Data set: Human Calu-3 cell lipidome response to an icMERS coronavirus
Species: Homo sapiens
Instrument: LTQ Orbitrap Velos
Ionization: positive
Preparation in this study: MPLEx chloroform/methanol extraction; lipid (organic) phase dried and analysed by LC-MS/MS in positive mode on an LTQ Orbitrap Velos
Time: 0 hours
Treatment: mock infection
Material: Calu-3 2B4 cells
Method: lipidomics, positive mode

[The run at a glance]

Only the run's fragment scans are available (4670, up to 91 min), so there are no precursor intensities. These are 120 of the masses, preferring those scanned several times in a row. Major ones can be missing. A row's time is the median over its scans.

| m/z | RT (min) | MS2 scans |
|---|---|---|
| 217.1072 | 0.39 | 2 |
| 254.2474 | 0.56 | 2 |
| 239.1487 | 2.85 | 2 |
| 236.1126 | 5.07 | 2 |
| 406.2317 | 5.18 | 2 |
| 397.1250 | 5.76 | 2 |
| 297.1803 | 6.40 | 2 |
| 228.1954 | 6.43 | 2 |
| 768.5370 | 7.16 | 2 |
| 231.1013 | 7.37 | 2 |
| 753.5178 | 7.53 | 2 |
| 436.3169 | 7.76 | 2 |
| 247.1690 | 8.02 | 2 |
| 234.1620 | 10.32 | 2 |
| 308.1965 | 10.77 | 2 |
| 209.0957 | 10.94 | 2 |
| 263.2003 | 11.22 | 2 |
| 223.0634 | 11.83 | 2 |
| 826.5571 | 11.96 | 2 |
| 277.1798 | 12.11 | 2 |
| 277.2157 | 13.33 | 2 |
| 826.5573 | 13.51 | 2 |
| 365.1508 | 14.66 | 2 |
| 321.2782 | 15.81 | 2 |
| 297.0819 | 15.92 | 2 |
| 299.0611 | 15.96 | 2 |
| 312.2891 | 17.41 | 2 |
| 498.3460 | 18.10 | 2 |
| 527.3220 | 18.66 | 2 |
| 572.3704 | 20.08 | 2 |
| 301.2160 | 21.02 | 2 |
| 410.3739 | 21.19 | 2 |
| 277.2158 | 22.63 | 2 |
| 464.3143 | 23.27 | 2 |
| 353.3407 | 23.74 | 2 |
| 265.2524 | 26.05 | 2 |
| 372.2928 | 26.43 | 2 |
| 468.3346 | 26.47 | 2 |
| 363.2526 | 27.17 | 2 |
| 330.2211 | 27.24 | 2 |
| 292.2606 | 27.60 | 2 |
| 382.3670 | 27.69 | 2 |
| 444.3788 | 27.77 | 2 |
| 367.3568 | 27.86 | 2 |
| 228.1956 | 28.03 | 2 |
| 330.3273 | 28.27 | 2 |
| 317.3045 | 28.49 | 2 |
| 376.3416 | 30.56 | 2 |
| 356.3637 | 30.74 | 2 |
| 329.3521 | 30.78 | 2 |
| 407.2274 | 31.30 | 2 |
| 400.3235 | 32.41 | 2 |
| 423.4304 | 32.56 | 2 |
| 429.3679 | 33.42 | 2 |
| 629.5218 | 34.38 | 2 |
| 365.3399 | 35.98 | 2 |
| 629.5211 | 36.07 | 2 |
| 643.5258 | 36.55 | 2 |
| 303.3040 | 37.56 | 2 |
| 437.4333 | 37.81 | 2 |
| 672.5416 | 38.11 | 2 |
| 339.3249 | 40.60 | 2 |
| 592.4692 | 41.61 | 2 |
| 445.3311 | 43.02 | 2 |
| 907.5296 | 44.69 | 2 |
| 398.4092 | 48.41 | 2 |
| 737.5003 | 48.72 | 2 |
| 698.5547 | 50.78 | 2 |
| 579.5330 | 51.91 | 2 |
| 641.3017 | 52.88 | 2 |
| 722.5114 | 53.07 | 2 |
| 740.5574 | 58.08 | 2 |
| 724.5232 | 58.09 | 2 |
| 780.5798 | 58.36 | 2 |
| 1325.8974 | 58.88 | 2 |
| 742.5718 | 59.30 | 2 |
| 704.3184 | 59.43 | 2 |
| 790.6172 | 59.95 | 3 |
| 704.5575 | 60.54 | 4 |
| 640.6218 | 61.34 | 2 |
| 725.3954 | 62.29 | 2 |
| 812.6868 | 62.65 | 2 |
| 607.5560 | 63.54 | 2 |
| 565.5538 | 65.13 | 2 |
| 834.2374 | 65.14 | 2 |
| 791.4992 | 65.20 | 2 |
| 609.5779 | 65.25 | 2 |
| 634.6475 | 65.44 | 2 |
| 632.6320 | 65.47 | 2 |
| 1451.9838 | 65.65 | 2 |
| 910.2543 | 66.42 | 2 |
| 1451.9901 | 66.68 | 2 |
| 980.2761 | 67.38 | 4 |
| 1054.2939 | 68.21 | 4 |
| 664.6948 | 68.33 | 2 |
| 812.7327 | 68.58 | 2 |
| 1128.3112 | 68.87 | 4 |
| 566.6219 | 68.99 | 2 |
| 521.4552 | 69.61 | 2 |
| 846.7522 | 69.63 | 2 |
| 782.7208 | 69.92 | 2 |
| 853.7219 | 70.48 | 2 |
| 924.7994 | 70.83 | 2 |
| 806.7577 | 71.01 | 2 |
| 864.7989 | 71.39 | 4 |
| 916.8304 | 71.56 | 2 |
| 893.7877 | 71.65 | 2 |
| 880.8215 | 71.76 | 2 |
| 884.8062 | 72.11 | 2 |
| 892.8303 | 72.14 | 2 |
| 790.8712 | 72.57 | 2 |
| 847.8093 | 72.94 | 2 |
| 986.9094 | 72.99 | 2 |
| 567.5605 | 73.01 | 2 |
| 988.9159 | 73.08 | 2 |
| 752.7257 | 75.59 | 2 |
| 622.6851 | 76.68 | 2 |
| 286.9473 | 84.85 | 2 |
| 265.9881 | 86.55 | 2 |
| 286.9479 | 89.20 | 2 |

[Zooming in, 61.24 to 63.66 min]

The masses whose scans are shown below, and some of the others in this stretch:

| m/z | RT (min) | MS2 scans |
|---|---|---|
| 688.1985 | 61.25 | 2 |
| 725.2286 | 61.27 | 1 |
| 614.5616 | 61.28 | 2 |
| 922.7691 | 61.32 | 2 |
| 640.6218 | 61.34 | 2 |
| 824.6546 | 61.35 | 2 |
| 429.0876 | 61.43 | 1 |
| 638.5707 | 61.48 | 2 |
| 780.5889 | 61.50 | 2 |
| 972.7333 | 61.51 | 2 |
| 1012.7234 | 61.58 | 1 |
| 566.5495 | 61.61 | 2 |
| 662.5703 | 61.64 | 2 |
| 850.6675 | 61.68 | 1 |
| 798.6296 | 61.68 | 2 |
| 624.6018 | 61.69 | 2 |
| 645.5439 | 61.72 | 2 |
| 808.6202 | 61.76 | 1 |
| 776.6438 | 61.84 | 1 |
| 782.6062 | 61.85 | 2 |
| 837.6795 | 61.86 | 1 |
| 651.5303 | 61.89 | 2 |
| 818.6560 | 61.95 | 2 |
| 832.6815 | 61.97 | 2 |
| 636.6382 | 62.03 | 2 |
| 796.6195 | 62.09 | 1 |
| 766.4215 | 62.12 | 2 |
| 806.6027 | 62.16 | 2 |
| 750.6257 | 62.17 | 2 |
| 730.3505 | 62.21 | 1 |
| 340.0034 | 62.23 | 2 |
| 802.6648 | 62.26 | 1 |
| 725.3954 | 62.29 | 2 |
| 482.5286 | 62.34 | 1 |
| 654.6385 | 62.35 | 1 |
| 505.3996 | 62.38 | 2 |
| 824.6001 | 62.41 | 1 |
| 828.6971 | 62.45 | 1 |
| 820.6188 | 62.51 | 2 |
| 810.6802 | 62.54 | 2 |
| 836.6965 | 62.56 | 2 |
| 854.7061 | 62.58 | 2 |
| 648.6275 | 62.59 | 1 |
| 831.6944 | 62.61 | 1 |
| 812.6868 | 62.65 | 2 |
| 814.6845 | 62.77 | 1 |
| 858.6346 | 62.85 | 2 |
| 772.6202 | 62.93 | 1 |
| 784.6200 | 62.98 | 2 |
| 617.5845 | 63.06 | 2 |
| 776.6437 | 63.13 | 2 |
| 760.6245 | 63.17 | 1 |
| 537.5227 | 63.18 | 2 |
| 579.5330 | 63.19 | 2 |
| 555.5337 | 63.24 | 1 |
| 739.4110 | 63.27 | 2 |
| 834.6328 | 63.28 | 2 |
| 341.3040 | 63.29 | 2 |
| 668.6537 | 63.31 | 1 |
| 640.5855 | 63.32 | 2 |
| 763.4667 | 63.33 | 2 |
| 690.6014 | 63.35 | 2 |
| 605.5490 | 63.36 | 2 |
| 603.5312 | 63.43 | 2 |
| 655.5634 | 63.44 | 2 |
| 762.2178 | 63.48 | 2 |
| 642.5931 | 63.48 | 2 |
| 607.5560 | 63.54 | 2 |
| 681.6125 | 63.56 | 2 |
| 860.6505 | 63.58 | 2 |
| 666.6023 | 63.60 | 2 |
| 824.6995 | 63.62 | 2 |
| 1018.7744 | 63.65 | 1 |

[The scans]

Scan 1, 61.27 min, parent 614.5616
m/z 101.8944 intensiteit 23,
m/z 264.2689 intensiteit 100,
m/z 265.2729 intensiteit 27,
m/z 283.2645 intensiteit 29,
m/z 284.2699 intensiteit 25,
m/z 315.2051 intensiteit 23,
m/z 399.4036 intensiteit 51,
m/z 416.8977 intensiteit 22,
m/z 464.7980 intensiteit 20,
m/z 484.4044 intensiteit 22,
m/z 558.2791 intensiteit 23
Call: Tentative composition C37H74NO5+. What was isolated is the M+2 isotope of that ion.

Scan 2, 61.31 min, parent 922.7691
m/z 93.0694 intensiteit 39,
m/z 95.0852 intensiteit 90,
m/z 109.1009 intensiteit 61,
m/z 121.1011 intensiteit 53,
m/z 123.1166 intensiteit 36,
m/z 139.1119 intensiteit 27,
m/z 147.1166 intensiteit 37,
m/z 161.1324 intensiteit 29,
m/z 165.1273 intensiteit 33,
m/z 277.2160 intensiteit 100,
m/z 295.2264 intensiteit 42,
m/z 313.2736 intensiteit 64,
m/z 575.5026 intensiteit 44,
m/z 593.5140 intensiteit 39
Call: Tentative composition C55H104NO9+.
Peak formulas, by exact mass:
593.5140 C37H69O5+
575.5026 C37H67O4+
313.2736 C19H37O3+
295.2264 C18H31O3+
277.2160 C18H29O2+
165.1273 C11H17O+
161.1324 C12H17+
147.1166 C11H15+
139.1119 C9H15O+
123.1166 C9H15+
121.1011 C9H13+
109.1009 C8H13+
95.0852 C7H11+
93.0694 C7H9+

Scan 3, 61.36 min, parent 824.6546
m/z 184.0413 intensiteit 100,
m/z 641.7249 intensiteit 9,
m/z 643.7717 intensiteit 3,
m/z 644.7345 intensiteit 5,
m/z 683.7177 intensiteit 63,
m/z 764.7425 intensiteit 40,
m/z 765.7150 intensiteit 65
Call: Composition C48H91NO7P+; not identified further. This scan alone may not settle the call. Much of the strong signal is not assigned to this ion.

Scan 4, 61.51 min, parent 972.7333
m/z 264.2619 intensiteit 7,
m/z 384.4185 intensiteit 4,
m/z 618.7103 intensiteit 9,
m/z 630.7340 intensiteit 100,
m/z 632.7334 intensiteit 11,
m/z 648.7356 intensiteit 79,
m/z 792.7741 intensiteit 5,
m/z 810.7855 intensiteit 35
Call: Composition C54H102NO13+; not identified further. This scan alone may not settle the call.

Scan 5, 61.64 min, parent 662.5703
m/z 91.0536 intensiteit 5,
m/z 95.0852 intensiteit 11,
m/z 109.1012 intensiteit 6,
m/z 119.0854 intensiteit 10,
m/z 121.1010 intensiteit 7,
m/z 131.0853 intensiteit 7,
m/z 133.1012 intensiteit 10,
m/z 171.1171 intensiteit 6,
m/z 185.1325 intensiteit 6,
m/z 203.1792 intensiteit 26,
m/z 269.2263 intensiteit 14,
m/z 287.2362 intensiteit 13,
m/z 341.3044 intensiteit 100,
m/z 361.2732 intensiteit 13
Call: DG 18:0_20:4, C41H72O5, [M+NH4]+ (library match).
Peak formulas, by exact mass:
361.2732 C23H37O3+
341.3044 C21H41O3+
287.2362 C20H31O+
269.2263 C20H29+
203.1792 C15H23+
185.1325 C14H17+
171.1171 C13H15+
133.1012 C10H13+
131.0853 C10H11+
121.1010 C9H13+
119.0854 C9H11+
109.1012 C8H13+
95.0852 C7H11+
91.0536 C7H7+

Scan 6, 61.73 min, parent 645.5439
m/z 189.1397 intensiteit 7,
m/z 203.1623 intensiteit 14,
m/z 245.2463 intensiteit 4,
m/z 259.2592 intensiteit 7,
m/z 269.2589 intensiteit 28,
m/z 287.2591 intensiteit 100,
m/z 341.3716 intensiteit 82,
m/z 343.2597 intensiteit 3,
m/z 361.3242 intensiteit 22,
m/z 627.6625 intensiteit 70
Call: Comes out with scan 5, and together they fit one molecule, C41H72O5, as [M+NH4]+ there and [M+H]+ here. So this ion is probably C41H73O5+.

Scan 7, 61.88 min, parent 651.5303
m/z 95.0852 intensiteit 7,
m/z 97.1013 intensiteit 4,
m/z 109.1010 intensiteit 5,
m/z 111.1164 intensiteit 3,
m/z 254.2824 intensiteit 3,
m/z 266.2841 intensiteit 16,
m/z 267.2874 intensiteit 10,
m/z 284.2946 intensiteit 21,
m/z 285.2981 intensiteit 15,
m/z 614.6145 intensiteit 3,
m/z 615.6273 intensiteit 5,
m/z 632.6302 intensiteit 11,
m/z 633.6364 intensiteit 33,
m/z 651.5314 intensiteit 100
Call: Tentative composition C41H72NaO4+. Another ion of the same compound would help confirm this.

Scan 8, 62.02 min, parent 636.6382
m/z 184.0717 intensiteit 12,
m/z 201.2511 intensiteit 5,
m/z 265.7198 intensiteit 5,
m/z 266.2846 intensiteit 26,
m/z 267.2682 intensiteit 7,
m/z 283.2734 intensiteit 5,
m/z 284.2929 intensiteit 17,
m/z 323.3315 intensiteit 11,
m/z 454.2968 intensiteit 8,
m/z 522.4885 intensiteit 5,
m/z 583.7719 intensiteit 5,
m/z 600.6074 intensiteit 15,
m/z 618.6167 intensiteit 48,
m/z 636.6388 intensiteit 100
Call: Tentative composition C40H82N3O2+. Another ion of the same compound would help confirm this.

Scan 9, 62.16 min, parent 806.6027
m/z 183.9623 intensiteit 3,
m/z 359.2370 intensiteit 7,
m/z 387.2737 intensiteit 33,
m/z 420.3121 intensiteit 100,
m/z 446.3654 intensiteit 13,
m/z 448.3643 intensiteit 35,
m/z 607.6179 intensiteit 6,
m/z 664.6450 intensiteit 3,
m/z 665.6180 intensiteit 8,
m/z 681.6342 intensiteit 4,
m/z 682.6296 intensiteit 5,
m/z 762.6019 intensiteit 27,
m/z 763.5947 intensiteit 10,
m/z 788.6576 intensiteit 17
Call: Tentative composition C47H85NO7P+. This scan alone may not settle the call. Estimated probability 0.73.
Peak formulas, by exact mass:
607.6179 C44H79+ (loss of C3H6NO7P)
420.3121 C25H42NO4+
359.2370 C26H31O+

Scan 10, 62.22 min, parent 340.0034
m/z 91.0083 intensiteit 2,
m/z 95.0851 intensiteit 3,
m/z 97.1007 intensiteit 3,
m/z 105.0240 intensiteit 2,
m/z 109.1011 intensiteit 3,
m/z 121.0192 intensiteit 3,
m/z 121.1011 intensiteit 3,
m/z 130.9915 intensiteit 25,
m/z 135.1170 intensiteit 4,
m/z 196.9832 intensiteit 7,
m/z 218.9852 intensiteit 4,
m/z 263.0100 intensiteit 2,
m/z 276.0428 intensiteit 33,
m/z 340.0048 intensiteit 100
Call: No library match. No confident formula. Low-mass fragments fit 135.1170 C10H15+, 121.1011 C9H13+, 109.1011 C8H13+, 97.1007 C7H13+, 95.0851 C7H11+.

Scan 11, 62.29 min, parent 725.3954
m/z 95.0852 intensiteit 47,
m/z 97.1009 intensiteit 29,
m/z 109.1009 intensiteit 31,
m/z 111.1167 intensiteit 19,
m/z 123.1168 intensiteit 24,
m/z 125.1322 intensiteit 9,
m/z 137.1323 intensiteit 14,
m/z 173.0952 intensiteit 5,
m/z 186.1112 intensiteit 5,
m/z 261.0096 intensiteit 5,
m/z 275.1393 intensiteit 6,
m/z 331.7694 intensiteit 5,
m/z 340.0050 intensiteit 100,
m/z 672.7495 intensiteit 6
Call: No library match. No confident formula. Low-mass fragments fit 137.1323 C10H17+, 125.1322 C9H17+, 123.1168 C9H15+, 111.1167 C8H15+, 109.1009 C8H13+, 97.1009 C7H13+, 95.0852 C7H11+.

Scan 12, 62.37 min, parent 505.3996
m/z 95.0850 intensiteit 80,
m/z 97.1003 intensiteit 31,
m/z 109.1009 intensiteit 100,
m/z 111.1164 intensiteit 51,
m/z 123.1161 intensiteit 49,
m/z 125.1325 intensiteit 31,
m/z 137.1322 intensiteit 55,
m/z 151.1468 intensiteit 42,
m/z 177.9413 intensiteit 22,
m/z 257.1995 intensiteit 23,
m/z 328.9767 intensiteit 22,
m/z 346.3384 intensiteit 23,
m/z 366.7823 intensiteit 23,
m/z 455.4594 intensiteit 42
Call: Tentative composition C30H53N2O4+. This scan alone may not settle the call. Estimated probability 0.80.
Peak formulas, by exact mass:
137.1322 C10H17+
125.1325 C9H17+
123.1161 C9H15+
111.1164 C8H15+
109.1009 C8H13+
97.1003 C7H13+
95.0850 C7H11+

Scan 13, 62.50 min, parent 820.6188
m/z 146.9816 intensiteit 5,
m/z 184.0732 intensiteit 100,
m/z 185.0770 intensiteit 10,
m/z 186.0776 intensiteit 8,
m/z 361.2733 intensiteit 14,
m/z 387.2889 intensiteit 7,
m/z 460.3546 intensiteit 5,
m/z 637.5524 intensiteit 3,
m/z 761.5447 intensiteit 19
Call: C48H87NO7P+; most likely C48H86NO7P as [M+H]+. No structure assigned. Estimated probability 0.84.
Peak formulas, by exact mass:
761.5447 C45H78O7P+ (loss of C3H9N)
460.3546 C25H51NO4P+
387.2889 C25H39O3+
361.2733 C23H37O3+
184.0732 C5H15NO4P+

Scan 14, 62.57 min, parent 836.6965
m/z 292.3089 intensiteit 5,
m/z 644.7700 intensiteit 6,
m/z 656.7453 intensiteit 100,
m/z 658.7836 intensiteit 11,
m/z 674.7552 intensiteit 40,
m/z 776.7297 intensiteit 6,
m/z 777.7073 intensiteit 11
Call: Composition C50H94NO8+; not identified further. This scan alone may not settle the call. Much of the strong signal is not assigned to this ion.

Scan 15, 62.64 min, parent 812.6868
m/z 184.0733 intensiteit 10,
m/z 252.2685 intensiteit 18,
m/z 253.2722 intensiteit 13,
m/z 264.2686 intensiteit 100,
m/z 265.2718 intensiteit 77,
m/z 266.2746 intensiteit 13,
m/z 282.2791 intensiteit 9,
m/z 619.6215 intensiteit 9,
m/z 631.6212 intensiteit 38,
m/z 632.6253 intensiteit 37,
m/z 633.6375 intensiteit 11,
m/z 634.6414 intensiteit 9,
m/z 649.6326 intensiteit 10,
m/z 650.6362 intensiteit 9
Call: Tentatively the lipid HexCer 42:2;O2 (C48H91NO8, [M+H]+). What was isolated is the M+2 isotope of that ion. Estimated probability 0.60.

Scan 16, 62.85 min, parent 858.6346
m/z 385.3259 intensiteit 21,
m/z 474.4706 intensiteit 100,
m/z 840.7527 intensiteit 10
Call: Composition C51H89NO7P+; not identified further. This scan alone may not settle the call.

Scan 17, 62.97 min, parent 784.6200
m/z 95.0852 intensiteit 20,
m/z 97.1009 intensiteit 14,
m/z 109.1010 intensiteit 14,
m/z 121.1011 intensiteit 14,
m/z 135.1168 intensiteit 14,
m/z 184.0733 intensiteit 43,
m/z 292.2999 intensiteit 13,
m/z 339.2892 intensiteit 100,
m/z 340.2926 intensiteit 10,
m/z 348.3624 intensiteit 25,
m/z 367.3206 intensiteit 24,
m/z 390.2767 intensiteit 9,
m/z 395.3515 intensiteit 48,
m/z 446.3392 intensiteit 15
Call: Lipid PE O-40:3 (C45H86NO7P, [M+H]+); chains and positions are not fixed. Estimated probability 0.98.
Peak formulas, by exact mass:
446.3392 C24H49NO4P+
395.3515 C25H47O3+
390.2767 C20H41NO4P+
367.3206 C23H43O3+
348.3624 C24H46N+
339.2892 C21H39O3+
292.2999 C20H38N+
184.0733 C5H15NO4P+
135.1168 C10H15+
121.1011 C9H13+
109.1010 C8H13+
97.1009 C7H13+
95.0852 C7H11+

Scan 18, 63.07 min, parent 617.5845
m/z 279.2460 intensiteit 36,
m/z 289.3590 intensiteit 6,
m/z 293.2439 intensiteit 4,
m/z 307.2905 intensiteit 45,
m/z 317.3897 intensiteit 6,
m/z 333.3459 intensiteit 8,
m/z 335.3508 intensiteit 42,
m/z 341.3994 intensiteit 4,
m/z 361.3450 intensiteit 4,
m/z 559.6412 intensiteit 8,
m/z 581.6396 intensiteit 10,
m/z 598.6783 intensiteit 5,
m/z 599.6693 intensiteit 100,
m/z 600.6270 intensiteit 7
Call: Tentative composition C41H77O3+. This scan alone may not settle the call. Much of the strong signal is not assigned to this ion.

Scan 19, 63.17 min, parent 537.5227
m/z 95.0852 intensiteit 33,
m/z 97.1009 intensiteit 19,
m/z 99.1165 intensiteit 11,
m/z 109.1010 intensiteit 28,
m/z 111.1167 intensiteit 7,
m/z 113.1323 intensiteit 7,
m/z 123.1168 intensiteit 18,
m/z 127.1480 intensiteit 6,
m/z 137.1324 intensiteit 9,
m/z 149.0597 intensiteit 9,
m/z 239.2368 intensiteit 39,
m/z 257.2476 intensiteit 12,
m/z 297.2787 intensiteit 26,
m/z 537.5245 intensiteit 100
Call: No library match. Tentative formulas, best first: C35H69O3+ 0.83. The first would be C35H68O3 as [M+H]+. If C35H69O3+: peaks explained: 297.2787 C19H37O2+, 257.2476 C16H33O2+, 239.2368 C16H31O+, 137.1324 C10H17+, 127.1480 C9H19+, 123.1168 C9H15+, 113.1323 C8H17+, 111.1167 C8H15+, 109.1010 C8H13+, 99.1165 C7H15+, 97.1009 C7H13+, 95.0852 C7H11+.

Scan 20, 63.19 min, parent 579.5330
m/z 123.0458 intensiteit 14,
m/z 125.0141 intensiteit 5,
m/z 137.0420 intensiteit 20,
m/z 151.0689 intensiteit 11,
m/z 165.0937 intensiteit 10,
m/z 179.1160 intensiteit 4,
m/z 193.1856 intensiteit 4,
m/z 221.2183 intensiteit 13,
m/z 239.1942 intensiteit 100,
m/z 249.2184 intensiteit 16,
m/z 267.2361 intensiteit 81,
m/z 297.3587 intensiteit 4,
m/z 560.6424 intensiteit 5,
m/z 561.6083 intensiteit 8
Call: Tentative composition C37H71O4+. This scan alone may not settle the call.

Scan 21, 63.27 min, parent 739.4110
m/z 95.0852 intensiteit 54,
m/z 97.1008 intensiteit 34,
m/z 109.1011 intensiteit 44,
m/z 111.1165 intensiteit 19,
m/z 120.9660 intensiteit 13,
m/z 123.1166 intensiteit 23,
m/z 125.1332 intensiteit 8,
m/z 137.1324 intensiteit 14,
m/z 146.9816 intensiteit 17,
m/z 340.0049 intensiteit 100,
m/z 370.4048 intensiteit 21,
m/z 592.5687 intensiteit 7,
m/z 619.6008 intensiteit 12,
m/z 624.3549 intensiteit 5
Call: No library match. No confident formula. Low-mass fragments fit 137.1324 C10H17+, 123.1166 C9H15+, 111.1165 C8H15+, 109.1011 C8H13+, 97.1008 C7H13+, 95.0852 C7H11+.

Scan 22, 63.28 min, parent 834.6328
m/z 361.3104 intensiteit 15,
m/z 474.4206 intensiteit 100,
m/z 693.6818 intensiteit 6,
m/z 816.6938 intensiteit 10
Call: Composition C49H89NO7P+; not identified further. This scan alone may not settle the call. Estimated probability 0.91.
Peak formulas, by exact mass:
361.3104 C24H41O2+

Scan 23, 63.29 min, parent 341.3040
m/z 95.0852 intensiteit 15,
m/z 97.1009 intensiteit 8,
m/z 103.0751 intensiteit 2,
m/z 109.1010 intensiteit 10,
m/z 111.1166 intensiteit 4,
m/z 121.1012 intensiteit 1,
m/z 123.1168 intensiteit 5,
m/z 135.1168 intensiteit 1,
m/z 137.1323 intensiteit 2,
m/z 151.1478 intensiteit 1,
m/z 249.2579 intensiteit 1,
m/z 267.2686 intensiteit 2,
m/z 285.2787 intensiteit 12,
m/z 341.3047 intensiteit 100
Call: Composition C21H41O3+; not identified further. Estimated probability 1.00. Class: Glycerolipids.
Peak formulas, by exact mass:
341.3047 C21H41O3+ (precursor)
285.2787 C18H37O2+ (loss of C3H4O)
267.2686 C18H35O+ (loss of C3H6O2)
249.2579 C18H33+ (loss of C3H8O3)
151.1478 C11H19+ (loss of C10H22O3)
137.1323 C10H17+
135.1168 C10H15+
123.1168 C9H15+
121.1012 C9H13+
111.1166 C8H15+
109.1010 C8H13+
103.0751 C5H11O2+
97.1009 C7H13+
95.0852 C7H11+

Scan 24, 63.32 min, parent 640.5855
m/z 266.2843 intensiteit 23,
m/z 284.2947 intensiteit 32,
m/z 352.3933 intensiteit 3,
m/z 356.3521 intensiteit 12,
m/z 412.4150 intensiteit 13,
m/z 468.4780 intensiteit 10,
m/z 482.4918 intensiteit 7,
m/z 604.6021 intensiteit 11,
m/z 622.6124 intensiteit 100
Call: Composition C39H78NO5+; not identified further. Much of the strong signal is not assigned to this ion.

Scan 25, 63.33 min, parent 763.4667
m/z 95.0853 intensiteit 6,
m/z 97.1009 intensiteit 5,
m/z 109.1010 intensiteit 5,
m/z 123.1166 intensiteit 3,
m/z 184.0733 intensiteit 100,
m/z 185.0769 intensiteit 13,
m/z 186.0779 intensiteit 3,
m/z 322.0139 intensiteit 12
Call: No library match. No confident formula. Low-mass fragments fit 109.1010 C8H13+, 95.0853 C7H11+.

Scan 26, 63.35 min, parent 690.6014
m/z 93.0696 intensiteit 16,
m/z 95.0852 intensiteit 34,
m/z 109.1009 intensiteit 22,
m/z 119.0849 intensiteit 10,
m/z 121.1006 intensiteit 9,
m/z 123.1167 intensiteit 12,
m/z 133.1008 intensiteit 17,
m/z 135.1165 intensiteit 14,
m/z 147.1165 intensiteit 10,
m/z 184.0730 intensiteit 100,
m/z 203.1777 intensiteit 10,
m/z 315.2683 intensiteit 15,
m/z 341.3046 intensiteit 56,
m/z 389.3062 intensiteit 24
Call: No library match. No confident formula. Low-mass fragments fit 147.1165 C11H15+, 135.1165 C10H15+, 133.1008 C10H13+, 123.1167 C9H15+, 121.1006 C9H13+, 119.0849 C9H11+, 109.1009 C8H13+, 95.0852 C7H11+, 93.0696 C7H9+.

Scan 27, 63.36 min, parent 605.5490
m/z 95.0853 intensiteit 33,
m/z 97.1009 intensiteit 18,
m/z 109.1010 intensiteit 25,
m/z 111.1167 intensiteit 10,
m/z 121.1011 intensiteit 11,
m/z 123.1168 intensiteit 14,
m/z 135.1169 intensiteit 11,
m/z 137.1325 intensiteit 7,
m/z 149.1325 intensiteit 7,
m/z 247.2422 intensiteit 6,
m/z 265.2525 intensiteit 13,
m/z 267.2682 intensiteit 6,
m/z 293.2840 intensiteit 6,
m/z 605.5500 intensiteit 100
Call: C39H73O4+; most likely C39H74O5 as [M+H-H2O]+. No structure assigned. Estimated probability 0.95.
Peak formulas, by exact mass:
605.5500 C39H73O4+ (precursor)
293.2840 C20H37O+
267.2682 C18H35O+
265.2525 C18H33O+
247.2422 C18H31+
149.1325 C11H17+
137.1325 C10H17+
135.1169 C10H15+
123.1168 C9H15+
121.1011 C9H13+
111.1167 C8H15+
109.1010 C8H13+
97.1009 C7H13+
95.0853 C7H11+

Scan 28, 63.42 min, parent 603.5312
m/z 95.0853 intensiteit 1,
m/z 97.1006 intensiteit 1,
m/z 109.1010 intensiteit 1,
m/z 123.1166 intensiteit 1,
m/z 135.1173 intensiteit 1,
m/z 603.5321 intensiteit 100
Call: C37H72NaO4+; most likely C37H72O4 as [M+Na]+. No structure assigned. Estimated probability 0.74.
Peak formulas, by exact mass:
603.5321 C37H72NaO4+ (precursor)
135.1173 C10H15+
123.1166 C9H15+
109.1010 C8H13+
97.1006 C7H13+
95.0853 C7H11+

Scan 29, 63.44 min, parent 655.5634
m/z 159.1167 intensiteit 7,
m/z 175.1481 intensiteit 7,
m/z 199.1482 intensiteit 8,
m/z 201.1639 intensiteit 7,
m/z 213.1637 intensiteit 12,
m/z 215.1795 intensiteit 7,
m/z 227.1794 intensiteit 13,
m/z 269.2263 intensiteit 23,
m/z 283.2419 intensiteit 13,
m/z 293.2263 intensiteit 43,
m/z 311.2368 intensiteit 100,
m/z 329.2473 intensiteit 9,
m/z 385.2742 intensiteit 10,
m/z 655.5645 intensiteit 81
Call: Composition C43H75O4+; not identified further. Estimated probability 0.99.
Peak formulas, by exact mass:
655.5645 C43H75O4+ (precursor)
385.2742 C25H37O3+
329.2473 C22H33O2+
311.2368 C22H31O+
293.2263 C22H29+
283.2419 C21H31+
269.2263 C20H29+
227.1794 C17H23+
215.1795 C16H23+
213.1637 C16H21+
201.1639 C15H21+
199.1482 C15H19+
175.1481 C13H19+
159.1167 C12H15+

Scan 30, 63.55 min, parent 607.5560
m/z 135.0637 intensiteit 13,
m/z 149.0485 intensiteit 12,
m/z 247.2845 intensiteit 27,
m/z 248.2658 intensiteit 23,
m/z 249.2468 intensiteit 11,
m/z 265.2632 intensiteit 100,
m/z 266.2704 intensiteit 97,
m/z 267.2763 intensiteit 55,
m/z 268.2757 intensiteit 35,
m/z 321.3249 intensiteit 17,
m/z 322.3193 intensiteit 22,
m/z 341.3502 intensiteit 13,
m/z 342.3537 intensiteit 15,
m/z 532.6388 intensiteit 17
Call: Tentative composition C39H73O4+. What was isolated is the M+2 isotope of that ion.

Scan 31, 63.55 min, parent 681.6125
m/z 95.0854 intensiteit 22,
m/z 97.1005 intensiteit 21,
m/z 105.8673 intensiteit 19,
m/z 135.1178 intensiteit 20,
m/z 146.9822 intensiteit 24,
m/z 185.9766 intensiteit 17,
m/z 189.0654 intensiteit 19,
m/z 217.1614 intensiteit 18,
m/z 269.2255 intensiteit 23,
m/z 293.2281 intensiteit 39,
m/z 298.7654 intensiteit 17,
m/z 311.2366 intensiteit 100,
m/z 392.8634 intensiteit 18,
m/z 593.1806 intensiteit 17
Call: Tentative composition C41H81N2O5+.

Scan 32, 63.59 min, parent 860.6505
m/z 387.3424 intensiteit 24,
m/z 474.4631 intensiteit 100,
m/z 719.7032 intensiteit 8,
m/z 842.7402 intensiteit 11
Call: Composition C51H91NO7P+; not identified further. This scan alone may not settle the call.

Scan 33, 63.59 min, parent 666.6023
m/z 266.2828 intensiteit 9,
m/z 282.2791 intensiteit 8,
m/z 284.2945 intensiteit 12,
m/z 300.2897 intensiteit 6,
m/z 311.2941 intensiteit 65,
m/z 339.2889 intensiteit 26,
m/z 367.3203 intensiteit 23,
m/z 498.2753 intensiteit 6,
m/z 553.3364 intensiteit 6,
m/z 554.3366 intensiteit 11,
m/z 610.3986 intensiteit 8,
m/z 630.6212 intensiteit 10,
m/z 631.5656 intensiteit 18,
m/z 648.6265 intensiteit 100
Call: Fragments are those of a diacylglycerol. Mass fits DG 18:1_20:1, C41H76O5, as [M+NH4]+.
Peak formulas, by exact mass:
631.5656 C41H75O4+ (loss of H2O + NH3)
367.3203 C23H43O3+
339.2889 C21H39O3+
311.2941 C20H39O2+
300.2897 C18H38NO2+
284.2945 C18H38NO+
282.2791 C18H36NO+
266.2828 C18H36N+

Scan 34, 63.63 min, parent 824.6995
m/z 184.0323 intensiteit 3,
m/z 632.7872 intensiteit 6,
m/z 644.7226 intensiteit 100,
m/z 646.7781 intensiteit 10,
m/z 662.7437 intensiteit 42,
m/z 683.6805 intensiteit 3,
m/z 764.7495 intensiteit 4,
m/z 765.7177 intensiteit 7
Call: Tentative composition C49H94NO8+. This scan alone may not settle the call.

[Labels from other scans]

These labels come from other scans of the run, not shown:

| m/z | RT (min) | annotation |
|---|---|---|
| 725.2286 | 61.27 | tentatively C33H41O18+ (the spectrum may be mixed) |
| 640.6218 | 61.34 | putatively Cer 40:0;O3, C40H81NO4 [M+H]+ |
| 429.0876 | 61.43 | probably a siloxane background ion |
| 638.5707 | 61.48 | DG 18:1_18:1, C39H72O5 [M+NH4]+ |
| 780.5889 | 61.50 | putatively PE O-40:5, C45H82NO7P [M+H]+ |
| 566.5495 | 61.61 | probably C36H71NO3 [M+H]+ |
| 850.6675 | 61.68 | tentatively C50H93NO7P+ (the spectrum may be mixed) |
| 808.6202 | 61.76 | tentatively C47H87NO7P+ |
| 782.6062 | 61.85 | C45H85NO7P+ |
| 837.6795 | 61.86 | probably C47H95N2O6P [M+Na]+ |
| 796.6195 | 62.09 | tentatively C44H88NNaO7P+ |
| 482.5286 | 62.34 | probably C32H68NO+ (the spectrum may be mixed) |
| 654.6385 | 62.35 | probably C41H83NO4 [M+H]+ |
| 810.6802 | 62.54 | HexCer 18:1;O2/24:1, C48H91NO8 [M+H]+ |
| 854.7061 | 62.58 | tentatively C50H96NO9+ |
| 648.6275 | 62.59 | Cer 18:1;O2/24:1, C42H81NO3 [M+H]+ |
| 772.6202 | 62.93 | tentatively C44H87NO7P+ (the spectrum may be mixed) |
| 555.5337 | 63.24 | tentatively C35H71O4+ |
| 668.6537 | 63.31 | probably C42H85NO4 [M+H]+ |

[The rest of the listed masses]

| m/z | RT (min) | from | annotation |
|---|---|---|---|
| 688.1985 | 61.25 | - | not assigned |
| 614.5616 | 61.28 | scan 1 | perhaps an isotope peak of C37H74NO5+ |
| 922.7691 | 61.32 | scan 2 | tentatively C55H104NO9+ |
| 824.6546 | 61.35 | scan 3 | probably C48H91NO7P+ (the spectrum may be mixed) |
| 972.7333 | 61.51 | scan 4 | probably C54H102NO13+ |
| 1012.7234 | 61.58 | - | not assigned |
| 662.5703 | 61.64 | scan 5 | putatively DG 18:0_20:4, C41H72O5 [M+NH4]+ |
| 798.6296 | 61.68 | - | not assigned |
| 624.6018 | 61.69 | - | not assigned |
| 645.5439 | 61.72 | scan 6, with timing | probably [M+H]+ of the molecule that gives 662.5703 (putatively DG 18:0_20:4) |
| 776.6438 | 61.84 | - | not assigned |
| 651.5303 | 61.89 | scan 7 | tentatively C41H72NaO4+ |
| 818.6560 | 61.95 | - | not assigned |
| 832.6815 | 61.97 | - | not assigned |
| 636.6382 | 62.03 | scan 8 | tentatively C40H82N3O2+ |
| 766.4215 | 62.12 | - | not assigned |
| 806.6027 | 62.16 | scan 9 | tentatively C47H85NO7P+ |
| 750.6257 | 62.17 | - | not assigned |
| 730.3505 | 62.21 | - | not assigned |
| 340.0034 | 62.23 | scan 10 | not assigned |
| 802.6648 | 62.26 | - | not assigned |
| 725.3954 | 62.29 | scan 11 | not assigned |
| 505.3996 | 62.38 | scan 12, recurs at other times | tentatively C30H53N2O4+ (perhaps background, or a peak's tail) |
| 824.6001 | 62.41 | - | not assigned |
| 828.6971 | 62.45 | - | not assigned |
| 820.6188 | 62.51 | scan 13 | probably C48H86NO7P [M+H]+ |
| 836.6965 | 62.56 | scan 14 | probably C50H94NO8+ (the spectrum may be mixed) |
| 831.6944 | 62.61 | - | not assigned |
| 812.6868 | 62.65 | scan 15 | perhaps an isotope peak of C48H92NO8+ |
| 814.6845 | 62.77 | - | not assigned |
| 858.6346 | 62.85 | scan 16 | probably C51H89NO7P+ |
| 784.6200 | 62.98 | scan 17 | PE O-40:3, C45H86NO7P [M+H]+ |
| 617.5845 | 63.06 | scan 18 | tentatively C41H77O3+ (the spectrum may be mixed) |
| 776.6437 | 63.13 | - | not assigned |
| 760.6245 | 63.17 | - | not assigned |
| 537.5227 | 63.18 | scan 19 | not assigned |
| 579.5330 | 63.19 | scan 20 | tentatively C37H71O4+ |
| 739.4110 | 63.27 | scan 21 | not assigned |
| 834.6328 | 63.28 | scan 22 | probably C49H89NO7P+ |
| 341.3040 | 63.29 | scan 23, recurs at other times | C21H41O3+ (perhaps background, or a peak's tail) |
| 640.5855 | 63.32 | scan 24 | probably C39H78NO5+ (the spectrum may be mixed) |
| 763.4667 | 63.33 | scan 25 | not assigned |
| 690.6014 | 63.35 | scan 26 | not assigned |
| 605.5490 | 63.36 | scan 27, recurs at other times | probably C39H74O5 [M+H-H2O]+ (perhaps background, or a peak's tail) |
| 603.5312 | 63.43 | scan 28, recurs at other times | probably C37H72O4 [M+Na]+ (perhaps background, or a peak's tail) |
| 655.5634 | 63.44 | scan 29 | C43H75O4+ |
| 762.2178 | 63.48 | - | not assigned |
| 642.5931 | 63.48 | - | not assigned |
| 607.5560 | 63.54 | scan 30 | perhaps an isotope peak of C39H73O4+ |
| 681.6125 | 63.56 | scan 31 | tentatively C41H81N2O5+ |
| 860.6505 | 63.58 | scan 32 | probably C51H91NO7P+ |
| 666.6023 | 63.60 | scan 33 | DG 18:1_20:1, C41H76O5 [M+NH4]+ |
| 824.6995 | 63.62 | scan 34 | tentatively C49H94NO8+ |
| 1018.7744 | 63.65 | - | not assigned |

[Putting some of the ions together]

- At 61.64 min, 2 masses probably come from one molecule, putatively DG 18:0_20:4 (C41H72O5): 662.5703 [M+NH4]+ and 645.5439 [M+H]+.